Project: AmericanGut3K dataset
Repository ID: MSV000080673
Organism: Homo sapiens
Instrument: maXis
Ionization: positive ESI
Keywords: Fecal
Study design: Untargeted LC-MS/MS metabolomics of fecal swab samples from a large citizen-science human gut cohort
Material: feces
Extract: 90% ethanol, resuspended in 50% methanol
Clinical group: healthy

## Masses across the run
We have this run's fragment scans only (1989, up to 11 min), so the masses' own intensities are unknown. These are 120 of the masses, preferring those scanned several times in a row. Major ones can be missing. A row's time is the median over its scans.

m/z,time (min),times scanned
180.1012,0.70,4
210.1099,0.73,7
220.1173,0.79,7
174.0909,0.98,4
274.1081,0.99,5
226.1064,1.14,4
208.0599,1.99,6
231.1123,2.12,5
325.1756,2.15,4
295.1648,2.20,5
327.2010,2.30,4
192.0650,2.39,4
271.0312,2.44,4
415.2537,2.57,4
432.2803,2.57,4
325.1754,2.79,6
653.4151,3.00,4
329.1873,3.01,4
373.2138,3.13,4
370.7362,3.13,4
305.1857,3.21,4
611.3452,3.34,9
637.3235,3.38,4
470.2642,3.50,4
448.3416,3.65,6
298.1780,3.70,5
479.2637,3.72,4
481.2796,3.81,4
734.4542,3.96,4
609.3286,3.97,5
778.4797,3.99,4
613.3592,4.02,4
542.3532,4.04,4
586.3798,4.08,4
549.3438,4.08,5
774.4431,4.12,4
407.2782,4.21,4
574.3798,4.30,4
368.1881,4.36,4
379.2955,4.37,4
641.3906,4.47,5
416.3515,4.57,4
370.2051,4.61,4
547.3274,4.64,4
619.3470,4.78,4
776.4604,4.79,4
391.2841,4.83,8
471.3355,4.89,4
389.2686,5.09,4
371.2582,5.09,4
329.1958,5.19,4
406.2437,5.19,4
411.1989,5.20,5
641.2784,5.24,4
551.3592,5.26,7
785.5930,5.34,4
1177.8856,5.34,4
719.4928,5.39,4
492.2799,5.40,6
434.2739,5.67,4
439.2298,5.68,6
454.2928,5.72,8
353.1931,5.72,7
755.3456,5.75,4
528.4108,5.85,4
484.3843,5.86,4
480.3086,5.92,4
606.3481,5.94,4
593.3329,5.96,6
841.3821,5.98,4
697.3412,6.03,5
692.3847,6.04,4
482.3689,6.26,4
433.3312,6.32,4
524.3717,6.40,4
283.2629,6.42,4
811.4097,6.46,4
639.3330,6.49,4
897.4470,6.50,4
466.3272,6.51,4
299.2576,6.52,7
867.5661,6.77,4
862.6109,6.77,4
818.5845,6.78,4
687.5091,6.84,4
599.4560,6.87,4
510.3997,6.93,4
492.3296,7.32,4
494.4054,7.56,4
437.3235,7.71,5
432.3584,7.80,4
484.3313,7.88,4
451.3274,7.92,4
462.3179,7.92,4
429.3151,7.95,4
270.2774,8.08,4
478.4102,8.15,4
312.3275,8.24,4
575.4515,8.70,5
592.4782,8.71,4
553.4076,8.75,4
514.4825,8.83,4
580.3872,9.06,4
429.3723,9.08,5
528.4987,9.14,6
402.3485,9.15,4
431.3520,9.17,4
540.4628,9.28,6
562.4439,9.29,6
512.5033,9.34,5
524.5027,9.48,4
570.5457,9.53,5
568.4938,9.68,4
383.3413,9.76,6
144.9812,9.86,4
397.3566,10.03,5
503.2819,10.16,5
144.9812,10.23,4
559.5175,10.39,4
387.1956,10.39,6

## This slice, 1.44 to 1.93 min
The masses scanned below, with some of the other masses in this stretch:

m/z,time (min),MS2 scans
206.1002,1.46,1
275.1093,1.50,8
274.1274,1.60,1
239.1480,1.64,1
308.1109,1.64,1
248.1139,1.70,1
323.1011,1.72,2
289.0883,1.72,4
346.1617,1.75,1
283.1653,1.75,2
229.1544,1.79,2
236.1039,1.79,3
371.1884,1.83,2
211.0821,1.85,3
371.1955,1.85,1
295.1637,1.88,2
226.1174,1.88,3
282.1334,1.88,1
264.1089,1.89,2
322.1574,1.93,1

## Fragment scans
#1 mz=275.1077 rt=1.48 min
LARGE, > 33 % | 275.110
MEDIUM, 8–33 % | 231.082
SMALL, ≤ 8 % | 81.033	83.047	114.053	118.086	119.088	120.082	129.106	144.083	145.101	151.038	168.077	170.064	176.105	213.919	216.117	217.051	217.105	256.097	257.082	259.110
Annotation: No formula scored well. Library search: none.

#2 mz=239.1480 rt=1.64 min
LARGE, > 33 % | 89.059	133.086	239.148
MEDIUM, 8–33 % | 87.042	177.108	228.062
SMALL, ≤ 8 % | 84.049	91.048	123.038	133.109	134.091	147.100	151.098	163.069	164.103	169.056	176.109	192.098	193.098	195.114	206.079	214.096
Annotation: Tentatively pentaethylene glycol, OCCOCCOCCOCCOCCO or a related isomer (C10H22O6, [M+H]+). Confidence 0.58.
Candidates for C10H22O6 [M+H]+, with the chance of each:
  pentaethylene glycol, OCCOCCOCCOCCOCCO, p=0.43
  something else, p=0.57
Peak assignments:
  89.059 = C4H9O2+ (C6H14O4 lost)
  133.086 = C6H13O3+ (C4H10O3 lost)
  147.100 = C7H15O3+ (C3H8O3 lost)
  239.148 = precursor

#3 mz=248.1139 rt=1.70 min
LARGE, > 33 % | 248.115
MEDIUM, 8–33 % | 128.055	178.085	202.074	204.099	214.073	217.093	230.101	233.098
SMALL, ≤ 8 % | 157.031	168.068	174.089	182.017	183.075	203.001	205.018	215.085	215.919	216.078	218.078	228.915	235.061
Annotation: Neutral losses: H2O to 230.101. Formula candidates: C10H18NO6+ 0.33. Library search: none.

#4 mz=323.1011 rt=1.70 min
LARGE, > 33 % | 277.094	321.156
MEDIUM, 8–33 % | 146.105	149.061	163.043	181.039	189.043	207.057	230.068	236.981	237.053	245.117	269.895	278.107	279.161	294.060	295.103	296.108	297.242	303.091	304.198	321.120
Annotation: Tentative composition C18H15N2O4+. A better scan would help confirm this.

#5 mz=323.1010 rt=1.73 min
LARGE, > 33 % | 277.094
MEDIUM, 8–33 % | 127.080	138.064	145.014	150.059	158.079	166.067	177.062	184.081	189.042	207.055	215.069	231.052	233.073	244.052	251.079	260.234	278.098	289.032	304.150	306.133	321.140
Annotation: Tentative composition C18H15N2O4+. A better scan would help confirm this.

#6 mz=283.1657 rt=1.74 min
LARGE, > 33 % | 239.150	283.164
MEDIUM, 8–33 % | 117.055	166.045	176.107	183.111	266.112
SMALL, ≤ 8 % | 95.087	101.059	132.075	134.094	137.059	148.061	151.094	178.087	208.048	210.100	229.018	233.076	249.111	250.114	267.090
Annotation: By mass alone: 117.055 C5H9O3+. Formula candidates: C14H23N2O4+ 0.15. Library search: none.

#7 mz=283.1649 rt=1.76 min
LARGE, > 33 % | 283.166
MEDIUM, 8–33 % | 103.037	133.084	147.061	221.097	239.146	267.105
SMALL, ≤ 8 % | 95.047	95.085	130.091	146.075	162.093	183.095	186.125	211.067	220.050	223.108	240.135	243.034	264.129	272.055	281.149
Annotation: By mass alone: 95.085 C7H11+. No formula scored well. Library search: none.

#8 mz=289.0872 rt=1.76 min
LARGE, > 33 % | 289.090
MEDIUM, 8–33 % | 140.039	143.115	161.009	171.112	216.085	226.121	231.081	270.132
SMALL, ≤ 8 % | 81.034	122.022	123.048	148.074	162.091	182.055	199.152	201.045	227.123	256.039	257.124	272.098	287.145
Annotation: By mass alone: 81.034 C5H5O+. No formula scored well. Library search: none.

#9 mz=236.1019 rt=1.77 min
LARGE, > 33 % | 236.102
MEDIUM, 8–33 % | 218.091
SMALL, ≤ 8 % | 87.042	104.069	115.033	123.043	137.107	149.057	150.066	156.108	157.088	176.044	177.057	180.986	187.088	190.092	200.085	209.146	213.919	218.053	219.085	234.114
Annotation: Tentative composition C11H14N3O3+. A better scan would help confirm this. Confidence 0.71.
Peak assignments:
  104.069 = C4H10NO2+ (C7H4N2O lost)
  123.043 = C7H7O2+ (C4H7N3O lost)
  137.107 = C8H13N2+ (C3HNO3 lost)
  150.066 = C7H8N3O+ (C4H6O2 lost)
  176.044 = C8H6N3O2+ (C3H8O lost)
  218.091 = C11H12N3O2+ (H2O lost)
  236.102 = precursor

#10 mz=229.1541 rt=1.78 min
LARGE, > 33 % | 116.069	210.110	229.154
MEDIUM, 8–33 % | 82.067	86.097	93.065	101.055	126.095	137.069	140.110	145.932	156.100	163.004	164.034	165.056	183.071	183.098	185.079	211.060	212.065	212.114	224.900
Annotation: Ion formula C11H21N2O3+; adduct and structure open. A better scan would help confirm this.

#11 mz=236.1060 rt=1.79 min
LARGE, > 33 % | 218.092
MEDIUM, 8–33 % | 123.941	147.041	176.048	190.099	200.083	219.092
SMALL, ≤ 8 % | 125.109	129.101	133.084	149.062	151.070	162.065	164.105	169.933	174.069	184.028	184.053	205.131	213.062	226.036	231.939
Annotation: Neutral losses: 2 H2O to 200.083, CH2O2 to 190.099. No formula scored well. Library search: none.

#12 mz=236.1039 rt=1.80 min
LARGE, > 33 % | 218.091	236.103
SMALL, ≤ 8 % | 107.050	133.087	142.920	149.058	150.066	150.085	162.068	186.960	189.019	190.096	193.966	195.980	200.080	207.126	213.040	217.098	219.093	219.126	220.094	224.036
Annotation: Tentative composition C11H14N3O3+. A better scan would help confirm this. Confidence 0.73.
Peak assignments:
  149.058 = C9H9O2+ (C2H5N3O lost)
  150.066 = C7H8N3O+ (C4H6O2 lost)
  190.096 = C10H12N3O+ (CH2O2 lost)
  200.080 = C11H10N3O+ (2 H2O lost)
  218.091 = C11H12N3O2+ (H2O lost)
  236.103 = precursor

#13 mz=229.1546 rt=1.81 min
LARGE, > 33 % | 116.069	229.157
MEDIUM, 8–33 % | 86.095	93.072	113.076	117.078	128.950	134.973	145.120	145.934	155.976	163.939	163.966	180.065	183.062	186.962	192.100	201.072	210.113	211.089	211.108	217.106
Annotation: By mass alone: 86.095 C5H12N+. No formula scored well. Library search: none.

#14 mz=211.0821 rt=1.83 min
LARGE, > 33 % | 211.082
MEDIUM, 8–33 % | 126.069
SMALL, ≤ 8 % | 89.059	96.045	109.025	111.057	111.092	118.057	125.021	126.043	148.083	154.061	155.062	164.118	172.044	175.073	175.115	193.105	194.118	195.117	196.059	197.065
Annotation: Ion formula C8H11N4O3+; adduct and structure open.

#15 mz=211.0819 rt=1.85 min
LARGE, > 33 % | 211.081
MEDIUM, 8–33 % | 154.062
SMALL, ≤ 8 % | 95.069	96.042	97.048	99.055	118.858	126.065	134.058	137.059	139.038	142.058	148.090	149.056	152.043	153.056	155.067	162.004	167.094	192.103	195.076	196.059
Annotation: Ion formula C8H11N4O3+; adduct and structure open.

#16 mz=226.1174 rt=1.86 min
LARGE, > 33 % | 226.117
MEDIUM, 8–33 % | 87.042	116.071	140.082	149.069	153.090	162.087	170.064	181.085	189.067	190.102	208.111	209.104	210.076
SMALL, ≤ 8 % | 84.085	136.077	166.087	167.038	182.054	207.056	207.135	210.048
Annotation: Tentative composition C10H16N3O3+. This spectrum alone may not be enough to confirm it.

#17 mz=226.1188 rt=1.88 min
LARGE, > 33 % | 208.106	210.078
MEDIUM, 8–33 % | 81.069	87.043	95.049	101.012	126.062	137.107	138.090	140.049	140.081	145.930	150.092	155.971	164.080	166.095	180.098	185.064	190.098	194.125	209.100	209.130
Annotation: Neutral losses: H2O to 208.106, 2 H2O to 190.098. By mass alone: 137.107 C8H13N2+, 95.049 C6H7O+, 87.043 C4H7O2+, 81.069 C6H9+. No formula scored well. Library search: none.

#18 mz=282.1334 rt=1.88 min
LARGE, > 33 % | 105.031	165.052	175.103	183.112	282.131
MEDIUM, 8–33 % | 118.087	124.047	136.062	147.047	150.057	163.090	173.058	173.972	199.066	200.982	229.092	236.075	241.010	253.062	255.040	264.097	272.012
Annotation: Tentative composition C14H20NO5+. A better scan would help confirm this. Some main peaks are unassigned, so the spectrum may be mixed.

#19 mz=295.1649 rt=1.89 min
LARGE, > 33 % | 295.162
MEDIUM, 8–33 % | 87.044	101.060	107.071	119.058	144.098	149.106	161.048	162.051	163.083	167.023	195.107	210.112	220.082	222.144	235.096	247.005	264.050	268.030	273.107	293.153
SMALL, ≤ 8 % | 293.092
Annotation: Tentative composition C15H23N2O4+. A better scan would help confirm this.

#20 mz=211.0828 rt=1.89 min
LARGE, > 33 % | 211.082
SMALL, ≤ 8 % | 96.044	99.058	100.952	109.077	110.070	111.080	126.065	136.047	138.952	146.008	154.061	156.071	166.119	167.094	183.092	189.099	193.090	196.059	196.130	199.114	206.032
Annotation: [M+H]+ of C8H10N4O3; best candidate, uncertain: 1,3,7-trimethyluric acid, Cn1c(=O)c2c(nc(O)n2C)n(C)c1=O.

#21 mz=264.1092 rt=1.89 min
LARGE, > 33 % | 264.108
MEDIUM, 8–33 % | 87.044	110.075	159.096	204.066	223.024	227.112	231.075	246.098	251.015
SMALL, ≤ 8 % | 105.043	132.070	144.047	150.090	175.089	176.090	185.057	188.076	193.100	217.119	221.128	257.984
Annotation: Neutral losses: H2O to 246.098. By mass alone: 87.044 C4H7O2+. No formula scored well. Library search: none.

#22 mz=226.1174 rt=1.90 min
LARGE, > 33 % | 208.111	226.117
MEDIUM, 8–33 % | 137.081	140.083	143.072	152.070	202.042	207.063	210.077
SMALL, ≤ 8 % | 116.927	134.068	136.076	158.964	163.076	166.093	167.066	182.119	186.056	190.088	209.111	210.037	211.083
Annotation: Tentative composition C10H16N3O3+. This spectrum alone may not be enough to confirm it.

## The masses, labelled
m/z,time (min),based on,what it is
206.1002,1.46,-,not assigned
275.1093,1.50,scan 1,not assigned
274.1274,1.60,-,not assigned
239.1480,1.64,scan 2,"tentatively pentaethylene glycol or an isomer, C10H22O6 [M+H]+, usually a lab contaminant"
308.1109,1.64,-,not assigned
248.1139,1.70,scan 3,not assigned
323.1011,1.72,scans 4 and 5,tentatively C18H15N2O4+
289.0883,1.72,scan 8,not assigned
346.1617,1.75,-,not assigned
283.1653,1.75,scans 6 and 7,not assigned
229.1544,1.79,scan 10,probably C11H21N2O3+
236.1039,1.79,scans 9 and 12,tentatively C11H14N3O3+
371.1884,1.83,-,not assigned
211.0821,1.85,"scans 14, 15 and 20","tentatively 1,3,7-trimethyluric acid, C8H10N4O3 [M+H]+"
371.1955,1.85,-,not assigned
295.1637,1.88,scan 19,tentatively C15H23N2O4+
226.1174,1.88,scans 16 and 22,tentatively C10H16N3O3+
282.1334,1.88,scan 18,tentatively C14H20NO5+ (the spectrum may be mixed)
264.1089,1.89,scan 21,not assigned
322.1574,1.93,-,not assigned